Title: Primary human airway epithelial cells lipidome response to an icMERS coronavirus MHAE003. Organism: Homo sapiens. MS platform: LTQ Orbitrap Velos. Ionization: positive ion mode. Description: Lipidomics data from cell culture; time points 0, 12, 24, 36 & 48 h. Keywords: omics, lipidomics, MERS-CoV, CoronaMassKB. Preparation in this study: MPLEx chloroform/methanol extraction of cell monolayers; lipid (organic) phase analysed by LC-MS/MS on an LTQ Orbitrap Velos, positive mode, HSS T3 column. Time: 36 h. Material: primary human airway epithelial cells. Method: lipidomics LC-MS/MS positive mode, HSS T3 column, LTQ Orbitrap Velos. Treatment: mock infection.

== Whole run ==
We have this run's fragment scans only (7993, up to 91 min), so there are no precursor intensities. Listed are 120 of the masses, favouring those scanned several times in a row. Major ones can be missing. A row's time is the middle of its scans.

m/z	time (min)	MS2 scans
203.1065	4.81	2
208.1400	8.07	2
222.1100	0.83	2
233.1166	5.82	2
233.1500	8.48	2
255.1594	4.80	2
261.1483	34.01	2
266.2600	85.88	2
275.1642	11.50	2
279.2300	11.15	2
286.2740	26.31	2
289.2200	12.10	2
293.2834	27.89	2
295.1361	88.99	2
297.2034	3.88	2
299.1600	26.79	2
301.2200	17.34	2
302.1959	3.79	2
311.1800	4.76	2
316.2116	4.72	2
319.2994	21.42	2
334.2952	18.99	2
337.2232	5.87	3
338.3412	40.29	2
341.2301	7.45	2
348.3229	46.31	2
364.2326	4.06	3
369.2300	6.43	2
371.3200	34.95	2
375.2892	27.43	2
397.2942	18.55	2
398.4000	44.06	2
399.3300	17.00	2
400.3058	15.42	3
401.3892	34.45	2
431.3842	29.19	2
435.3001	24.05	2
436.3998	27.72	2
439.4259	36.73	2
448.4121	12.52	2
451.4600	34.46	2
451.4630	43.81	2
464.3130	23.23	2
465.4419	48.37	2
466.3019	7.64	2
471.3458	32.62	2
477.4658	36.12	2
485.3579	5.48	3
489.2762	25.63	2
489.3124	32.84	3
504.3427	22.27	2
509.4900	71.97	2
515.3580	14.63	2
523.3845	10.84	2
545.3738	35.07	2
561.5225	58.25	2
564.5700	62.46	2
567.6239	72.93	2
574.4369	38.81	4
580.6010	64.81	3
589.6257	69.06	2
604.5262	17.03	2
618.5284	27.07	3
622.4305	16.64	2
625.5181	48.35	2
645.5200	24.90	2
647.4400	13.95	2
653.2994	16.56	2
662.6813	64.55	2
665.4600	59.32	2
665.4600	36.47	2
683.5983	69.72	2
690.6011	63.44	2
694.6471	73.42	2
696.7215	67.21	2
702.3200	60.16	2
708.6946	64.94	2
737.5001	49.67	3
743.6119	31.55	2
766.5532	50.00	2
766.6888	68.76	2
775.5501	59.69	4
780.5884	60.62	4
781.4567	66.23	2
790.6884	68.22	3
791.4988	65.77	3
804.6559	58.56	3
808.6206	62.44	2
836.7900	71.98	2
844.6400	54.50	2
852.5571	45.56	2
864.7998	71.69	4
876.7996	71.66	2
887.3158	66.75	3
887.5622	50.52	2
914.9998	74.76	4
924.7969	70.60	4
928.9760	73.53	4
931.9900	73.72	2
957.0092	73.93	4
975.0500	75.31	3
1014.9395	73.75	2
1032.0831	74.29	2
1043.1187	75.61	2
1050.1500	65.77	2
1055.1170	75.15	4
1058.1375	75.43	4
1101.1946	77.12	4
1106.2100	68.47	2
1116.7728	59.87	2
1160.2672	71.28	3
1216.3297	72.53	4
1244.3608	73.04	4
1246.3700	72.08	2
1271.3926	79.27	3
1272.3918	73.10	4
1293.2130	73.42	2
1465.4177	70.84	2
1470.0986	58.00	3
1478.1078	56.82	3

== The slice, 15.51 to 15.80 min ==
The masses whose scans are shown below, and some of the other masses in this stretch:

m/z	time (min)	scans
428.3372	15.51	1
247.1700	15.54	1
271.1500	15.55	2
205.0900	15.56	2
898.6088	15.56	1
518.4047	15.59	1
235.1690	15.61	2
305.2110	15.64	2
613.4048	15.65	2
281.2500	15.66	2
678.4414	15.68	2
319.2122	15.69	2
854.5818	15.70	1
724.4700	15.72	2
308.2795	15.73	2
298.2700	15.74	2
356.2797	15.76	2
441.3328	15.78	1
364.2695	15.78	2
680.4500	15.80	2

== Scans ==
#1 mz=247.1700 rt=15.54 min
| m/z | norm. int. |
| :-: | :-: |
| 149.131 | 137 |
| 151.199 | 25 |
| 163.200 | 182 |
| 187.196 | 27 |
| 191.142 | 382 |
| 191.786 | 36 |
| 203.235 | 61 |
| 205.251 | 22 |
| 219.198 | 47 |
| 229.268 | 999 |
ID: Composition C16H23O2+; not identified further. A better scan would help confirm this. Much of the strong signal is not assigned to this ion.

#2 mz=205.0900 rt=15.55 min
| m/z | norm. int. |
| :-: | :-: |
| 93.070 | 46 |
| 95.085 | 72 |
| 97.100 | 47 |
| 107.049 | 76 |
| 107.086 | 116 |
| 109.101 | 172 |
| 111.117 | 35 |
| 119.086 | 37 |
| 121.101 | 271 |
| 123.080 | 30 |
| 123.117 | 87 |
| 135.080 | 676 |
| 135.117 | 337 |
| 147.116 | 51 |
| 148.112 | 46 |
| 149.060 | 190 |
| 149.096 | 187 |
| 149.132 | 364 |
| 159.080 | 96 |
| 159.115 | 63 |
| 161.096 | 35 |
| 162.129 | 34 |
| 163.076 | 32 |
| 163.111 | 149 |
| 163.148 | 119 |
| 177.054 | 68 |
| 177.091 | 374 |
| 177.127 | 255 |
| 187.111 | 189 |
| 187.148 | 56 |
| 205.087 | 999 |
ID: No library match. No confident formula. By mass alone: 123.117 C9H15+, 111.117 C8H15+, 109.101 C8H13+, 97.100 C7H13+, 95.085 C7H11+.

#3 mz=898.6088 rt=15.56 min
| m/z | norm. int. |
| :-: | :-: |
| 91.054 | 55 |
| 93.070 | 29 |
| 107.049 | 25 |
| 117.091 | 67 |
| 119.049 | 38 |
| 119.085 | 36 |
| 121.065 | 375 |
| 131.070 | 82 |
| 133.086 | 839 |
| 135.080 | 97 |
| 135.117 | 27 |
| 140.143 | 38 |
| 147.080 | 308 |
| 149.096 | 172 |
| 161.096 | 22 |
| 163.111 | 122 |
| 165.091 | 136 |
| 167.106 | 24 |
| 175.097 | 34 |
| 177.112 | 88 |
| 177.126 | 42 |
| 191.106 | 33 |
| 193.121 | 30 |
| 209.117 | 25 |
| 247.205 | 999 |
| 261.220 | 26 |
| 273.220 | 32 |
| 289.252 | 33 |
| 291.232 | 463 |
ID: [M+NH4]+ of C45H84O16; a weak lead is CCCCCCCCCc1ccc(OCCOCCOCCOCCOCCOCCOCCOCCOCCOCCOCCOCCOCCOCCOCCO)cc1 or something close to it.
Ranked candidates for C45H84O16 [M+NH4]+:
- CCCCCCCCCc1ccc(OCCOCCOCCOCCOCCOCCOCCOCCOCCOCCOCCOCCOCCOCCOCCO)cc1 25%
- CCCCCC(C)(CC)c1ccc(OCCOCCOCCOCCOCCOCCOCCOCCOCCOCCOCCOCCOCCOCCOCCO)cc1 4%
- not listed 71%
Peak assignments:
- 291.232 C19H31O2+
- 247.205 C17H27O+
- 177.112 C8H17O4+
- 165.091 C10H13O2+
- 163.111 C11H15O+
- 149.096 C10H13O+
- 147.080 C10H11O+
- 135.080 C9H11O+
- 133.086 C6H13O3+
- 131.070 C6H11O3+
- 121.065 C8H9O+
- 117.091 C6H13O2+
- 91.054 C7H7+

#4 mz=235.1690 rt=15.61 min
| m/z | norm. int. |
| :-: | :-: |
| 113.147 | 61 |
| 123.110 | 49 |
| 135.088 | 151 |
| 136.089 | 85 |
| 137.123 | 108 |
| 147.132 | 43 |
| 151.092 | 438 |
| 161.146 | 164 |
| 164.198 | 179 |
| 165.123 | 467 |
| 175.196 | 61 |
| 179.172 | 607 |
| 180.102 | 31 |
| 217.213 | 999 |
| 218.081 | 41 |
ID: Tentative composition C15H23O2+. A better scan would help confirm this. Much of the strong signal is not assigned to this ion.

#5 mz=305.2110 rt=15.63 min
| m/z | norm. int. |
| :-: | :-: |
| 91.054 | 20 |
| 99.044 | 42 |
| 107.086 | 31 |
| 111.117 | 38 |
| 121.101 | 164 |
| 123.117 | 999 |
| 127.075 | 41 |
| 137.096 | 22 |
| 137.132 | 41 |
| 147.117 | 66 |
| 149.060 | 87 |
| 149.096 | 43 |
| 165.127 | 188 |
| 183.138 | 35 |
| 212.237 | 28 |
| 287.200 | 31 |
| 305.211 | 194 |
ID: Composition C19H29O3+; not identified further.
Peak assignments:
- 305.211 C19H29O3+ precursor
- 165.127 C11H17O+ (loss of C8H12O2)
- 149.096 C10H13O+ (loss of C9H16O2)
- 149.060 C9H9O2+ (loss of C10H20O)
- 147.117 C11H15+ (loss of C8H14O3)
- 137.132 C10H17+ (loss of C9H12O3)
- 127.075 C7H11O2+ (loss of C12H18O)
- 123.117 C9H15+ (loss of C10H14O3)
- 121.101 C9H13+ (loss of C10H16O3)
- 99.044 C5H7O2+

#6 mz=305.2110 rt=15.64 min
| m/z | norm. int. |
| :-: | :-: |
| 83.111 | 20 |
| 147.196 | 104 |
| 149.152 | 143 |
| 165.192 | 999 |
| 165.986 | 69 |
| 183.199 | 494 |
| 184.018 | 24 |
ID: Composition C19H29O3+; not identified further. A better scan would help confirm this. Much of the strong signal is not assigned to this ion.

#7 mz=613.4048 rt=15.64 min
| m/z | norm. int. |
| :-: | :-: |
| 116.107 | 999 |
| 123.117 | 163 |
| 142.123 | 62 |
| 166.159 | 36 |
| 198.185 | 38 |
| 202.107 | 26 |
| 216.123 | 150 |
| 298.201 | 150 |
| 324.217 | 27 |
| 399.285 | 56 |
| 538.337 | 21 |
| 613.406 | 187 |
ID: Likely formula C32H56N2O9 ([M+H]+, ion C32H57N2O9+).
Peak assignments:
- 613.406 C32H57N2O9+ precursor
- 399.285 C21H39N2O5+
- 298.201 C16H28NO4+
- 216.123 C10H18NO4+
- 142.123 C8H16NO+
- 123.117 C9H15+
- 116.107 C6H14NO+

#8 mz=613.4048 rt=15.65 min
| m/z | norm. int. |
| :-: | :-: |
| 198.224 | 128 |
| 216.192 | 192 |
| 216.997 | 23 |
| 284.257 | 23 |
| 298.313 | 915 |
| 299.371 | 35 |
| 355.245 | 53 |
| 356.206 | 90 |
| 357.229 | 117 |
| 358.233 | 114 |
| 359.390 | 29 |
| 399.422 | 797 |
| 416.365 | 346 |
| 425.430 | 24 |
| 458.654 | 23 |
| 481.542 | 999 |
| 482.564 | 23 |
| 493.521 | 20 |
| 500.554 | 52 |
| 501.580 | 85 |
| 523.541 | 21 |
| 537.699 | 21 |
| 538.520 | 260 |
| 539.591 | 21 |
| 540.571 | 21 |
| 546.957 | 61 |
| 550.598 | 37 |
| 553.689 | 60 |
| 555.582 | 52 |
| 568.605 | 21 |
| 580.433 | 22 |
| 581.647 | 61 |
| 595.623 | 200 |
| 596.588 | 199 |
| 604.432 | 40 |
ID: Tentative composition C32H57N2O9+. A better scan would help confirm this.

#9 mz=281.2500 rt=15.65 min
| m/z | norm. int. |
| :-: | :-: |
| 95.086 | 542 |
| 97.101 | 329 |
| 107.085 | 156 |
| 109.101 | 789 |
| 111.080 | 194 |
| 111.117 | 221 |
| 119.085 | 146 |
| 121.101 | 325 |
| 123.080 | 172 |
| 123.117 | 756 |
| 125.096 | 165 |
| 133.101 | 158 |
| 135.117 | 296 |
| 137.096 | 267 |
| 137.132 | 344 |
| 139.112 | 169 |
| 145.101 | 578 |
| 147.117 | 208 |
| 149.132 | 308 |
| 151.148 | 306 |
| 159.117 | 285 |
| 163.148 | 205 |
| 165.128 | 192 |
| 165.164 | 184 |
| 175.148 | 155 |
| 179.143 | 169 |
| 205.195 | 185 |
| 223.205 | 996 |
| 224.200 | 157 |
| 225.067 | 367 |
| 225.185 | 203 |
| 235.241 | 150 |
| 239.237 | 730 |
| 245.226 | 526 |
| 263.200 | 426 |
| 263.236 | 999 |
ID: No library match. No confident formula. By mass alone: 165.164 C12H21+.

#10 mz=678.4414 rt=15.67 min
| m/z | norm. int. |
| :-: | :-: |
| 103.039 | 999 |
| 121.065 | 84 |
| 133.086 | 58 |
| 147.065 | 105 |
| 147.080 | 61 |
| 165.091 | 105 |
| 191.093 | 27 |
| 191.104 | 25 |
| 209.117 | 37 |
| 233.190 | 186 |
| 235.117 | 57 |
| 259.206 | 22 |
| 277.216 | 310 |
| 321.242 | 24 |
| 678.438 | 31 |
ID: Likely formula C34H60O12 ([M+NH4]+, ion C34H64NO12+).
Ranked candidates for C34H60O12 [M+NH4]+:
- CC(C)(C)CC(C)(C)c1ccc(OCCOCCOCCOCCOCCOCCOCCOCCOCCOCC(=O)O)cc1 (in silico) 14%
- CCCCCCCCc1ccc(OCCOCCOCCOCCOCCOCCOCCOCCOCCOCC(=O)O)cc1 14%
- not listed 72%
Peak assignments:
- 678.438 C34H64NO12+ precursor
- 277.216 C18H29O2+
- 235.117 C10H19O6+
- 233.190 C16H25O+
- 165.091 C10H13O2+
- 147.080 C10H11O+
- 147.065 C6H11O4+
- 133.086 C6H13O3+
- 121.065 C8H9O+
- 103.039 C4H7O3+

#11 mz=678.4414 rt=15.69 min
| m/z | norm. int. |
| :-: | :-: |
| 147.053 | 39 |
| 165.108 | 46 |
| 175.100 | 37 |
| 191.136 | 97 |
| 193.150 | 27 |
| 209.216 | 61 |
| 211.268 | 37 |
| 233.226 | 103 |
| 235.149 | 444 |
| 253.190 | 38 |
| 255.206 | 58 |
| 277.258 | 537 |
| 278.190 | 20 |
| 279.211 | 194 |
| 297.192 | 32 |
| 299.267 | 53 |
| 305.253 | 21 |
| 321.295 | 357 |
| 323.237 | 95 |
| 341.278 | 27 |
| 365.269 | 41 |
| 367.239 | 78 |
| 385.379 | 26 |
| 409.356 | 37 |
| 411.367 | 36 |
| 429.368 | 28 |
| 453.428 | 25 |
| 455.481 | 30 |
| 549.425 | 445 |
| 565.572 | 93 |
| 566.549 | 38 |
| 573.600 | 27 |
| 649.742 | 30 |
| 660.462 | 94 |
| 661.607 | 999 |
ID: Composition C34H64NO12+; not identified further. A better scan would help confirm this. Much of the strong signal is not assigned to this ion.

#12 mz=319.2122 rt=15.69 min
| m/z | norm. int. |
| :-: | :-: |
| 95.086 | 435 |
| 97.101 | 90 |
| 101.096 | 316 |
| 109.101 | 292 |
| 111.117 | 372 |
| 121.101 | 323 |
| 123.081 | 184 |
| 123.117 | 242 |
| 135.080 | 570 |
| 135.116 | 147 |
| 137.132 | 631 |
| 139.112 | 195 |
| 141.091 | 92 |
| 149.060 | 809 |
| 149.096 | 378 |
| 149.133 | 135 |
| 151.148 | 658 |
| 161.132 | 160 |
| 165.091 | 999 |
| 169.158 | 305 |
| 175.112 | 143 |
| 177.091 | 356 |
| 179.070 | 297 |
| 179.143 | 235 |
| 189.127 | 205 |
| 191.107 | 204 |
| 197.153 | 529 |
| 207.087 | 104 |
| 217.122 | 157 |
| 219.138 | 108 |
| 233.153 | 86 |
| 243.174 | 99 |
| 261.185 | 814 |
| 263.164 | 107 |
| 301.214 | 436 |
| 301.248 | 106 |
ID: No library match. Formula candidates: C17H27N4O2+ 0.11. By mass alone: 151.148 C11H19+, 149.133 C11H17+, 137.132 C10H17+, 123.117 C9H15+, 121.101 C9H13+, 111.117 C8H15+, 109.101 C8H13+, 97.101 C7H13+, 95.086 C7H11+.

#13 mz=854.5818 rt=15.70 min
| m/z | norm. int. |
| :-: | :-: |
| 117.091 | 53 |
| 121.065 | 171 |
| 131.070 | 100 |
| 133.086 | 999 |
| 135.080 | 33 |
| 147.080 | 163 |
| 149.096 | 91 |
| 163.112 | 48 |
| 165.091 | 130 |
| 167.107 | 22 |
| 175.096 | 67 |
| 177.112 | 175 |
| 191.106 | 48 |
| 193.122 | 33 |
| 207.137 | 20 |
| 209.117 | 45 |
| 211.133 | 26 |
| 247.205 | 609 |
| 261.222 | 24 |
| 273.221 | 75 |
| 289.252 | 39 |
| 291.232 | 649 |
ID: [M+NH4]+ of C43H80O15; a weak lead is CCCCCCCCCc1ccc(OCCOCCOCCOCCOCCOCCOCCOCCOCCOCCOCCOCCOCCOCCO)cc1 or something close to it. Likely class: Phenol ethers.
Ranked candidates for C43H80O15 [M+NH4]+:
- CCCCCCCCCc1ccc(OCCOCCOCCOCCOCCOCCOCCOCCOCCOCCOCCOCCOCCOCCO)cc1 23%
- CCC(C)CCC(CC)c1ccc(OCCOCCOCCOCCOCCOCCOCCOCCOCCOCCOCCOCCOCCOCCO)cc1 4%
- CCCCCCC(C)(C)c1ccc(OCCOCCOCCOCCOCCOCCOCCOCCOCCOCCOCCOCCOCCOCCO)cc1 3%
- not listed 70%
Peak assignments:
- 291.232 C19H31O2+
- 273.221 C19H29O+
- 247.205 C17H27O+
- 209.117 C12H17O3+
- 191.106 C12H15O2+
- 177.112 C8H17O4+
- 175.096 C8H15O4+
- 165.091 C10H13O2+
- 163.112 C11H15O+
- 149.096 C10H13O+
- 147.080 C10H11O+
- 133.086 C6H13O3+
- 131.070 C6H11O3+
- 121.065 C8H9O+
- 117.091 C6H13O2+

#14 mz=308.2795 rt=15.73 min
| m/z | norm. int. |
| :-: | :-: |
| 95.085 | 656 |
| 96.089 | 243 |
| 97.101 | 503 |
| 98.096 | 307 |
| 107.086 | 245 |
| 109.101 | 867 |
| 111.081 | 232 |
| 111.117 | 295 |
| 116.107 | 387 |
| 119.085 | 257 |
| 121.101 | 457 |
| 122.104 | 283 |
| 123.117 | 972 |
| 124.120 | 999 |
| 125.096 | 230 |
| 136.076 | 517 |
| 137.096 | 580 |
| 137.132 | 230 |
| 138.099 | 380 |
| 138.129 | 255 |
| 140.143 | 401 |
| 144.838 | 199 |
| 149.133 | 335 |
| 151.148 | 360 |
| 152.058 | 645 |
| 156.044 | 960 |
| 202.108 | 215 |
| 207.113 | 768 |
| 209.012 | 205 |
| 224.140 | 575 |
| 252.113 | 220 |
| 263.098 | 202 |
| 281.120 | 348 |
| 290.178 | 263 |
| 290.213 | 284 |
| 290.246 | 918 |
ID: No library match. No confident formula. By mass alone: 107.086 C8H11+, 98.096 C6H12N+, 97.101 C7H13+.

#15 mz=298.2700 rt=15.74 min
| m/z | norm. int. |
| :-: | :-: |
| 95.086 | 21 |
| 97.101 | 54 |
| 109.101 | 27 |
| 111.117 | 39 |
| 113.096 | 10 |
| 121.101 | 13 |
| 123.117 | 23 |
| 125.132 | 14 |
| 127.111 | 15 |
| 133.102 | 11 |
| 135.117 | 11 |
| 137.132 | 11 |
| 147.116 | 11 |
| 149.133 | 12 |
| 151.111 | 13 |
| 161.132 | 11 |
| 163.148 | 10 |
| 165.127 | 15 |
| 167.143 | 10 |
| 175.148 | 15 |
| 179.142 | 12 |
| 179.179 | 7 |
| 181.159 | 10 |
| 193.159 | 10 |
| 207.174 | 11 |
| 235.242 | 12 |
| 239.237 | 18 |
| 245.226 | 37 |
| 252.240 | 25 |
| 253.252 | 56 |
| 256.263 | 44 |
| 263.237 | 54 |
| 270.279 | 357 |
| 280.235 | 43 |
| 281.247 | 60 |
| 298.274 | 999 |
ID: Tentative composition C18H36NO2+.
Peak assignments:
- 298.274 C18H36NO2+ precursor
- 281.247 C18H33O2+ (loss of NH3)
- 270.279 C17H36NO+ (loss of CO)
- 263.237 C18H31O+ (loss of H2O + NH3)
- 256.263 C16H34NO+ (loss of C2H2O)
- 253.252 C17H33O+ (loss of CH3NO)
- 245.226 C18H29+ (loss of 2 H2O + NH3)
- 239.237 C16H31O+ (loss of C2H5NO)
- 127.111 C8H15O+ (loss of C10H21NO)
- 123.117 C9H15+ (loss of C9H21NO2)
- 111.117 C8H15+ (loss of C10H21NO2)
- 109.101 C8H13+ (loss of C10H23NO2)
- 97.101 C7H13+
- 95.086 C7H11+

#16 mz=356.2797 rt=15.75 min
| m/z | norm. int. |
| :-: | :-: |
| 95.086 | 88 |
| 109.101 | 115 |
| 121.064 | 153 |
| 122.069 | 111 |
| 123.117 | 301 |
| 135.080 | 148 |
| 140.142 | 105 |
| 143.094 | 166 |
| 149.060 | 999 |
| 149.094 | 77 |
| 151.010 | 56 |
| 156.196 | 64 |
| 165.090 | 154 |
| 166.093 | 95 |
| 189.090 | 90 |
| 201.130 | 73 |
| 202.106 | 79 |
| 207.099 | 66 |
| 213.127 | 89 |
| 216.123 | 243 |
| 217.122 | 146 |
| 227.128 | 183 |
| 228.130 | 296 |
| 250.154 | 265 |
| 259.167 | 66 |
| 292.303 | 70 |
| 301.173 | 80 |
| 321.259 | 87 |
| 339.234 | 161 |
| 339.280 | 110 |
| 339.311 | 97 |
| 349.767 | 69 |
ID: Tentative composition C20H38NO4+. A better scan would help confirm this.
Peak assignments:
- 227.128 C12H19O4+ (loss of C8H19N)
- 216.123 C10H18NO4+ (loss of C10H20)
- 202.106 C9H16NO4+ (loss of C11H22)
- 189.090 C12H13O2+
- 165.090 C10H13O2+
- 149.060 C9H9O2+
- 135.080 C9H11O+
- 123.117 C9H15+
- 121.064 C8H9O+
- 109.101 C8H13+
- 95.086 C7H11+

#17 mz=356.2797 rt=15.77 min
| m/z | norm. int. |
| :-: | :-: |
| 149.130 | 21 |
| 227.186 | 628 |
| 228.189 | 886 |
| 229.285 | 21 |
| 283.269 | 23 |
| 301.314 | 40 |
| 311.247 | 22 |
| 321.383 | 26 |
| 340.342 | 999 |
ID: Composition C20H38NO4+; not identified further. A better scan would help confirm this.

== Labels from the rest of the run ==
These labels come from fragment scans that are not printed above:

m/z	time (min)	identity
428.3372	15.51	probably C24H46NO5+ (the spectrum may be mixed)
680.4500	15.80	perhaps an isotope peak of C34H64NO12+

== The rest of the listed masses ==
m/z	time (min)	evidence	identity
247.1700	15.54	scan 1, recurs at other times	probably C16H23O2+ (the spectrum may be mixed) (perhaps background, or a peak's tail)
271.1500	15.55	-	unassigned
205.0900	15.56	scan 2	unassigned
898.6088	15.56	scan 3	tentatively CCCCCCCCCc1ccc(OCCOCCOCCOCCOCCOCCOCCOCCOCCOCCOCCOCCOCCOCCOCCO)cc1 or an isomer, C45H84O16 [M+NH4]+, usually a lab contaminant
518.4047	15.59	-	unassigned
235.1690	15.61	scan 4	tentatively C15H23O2+ (the spectrum may be mixed)
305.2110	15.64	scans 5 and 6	C19H29O3+
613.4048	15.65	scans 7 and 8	probably C32H56N2O9 [M+H]+
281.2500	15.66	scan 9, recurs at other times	unassigned (perhaps background, or a peak's tail)
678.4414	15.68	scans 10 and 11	probably C34H60O12 [M+NH4]+, in a PEG-type series, so probably a contaminant
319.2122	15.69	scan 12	unassigned
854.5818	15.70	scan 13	tentatively CCCCCCCCCc1ccc(OCCOCCOCCOCCOCCOCCOCCOCCOCCOCCOCCOCCOCCOCCO)cc1 or an isomer, C43H80O15 [M+NH4]+, usually a lab contaminant
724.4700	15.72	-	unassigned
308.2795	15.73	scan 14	unassigned
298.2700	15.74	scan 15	tentatively C18H36NO2+
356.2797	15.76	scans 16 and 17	tentatively C20H38NO4+
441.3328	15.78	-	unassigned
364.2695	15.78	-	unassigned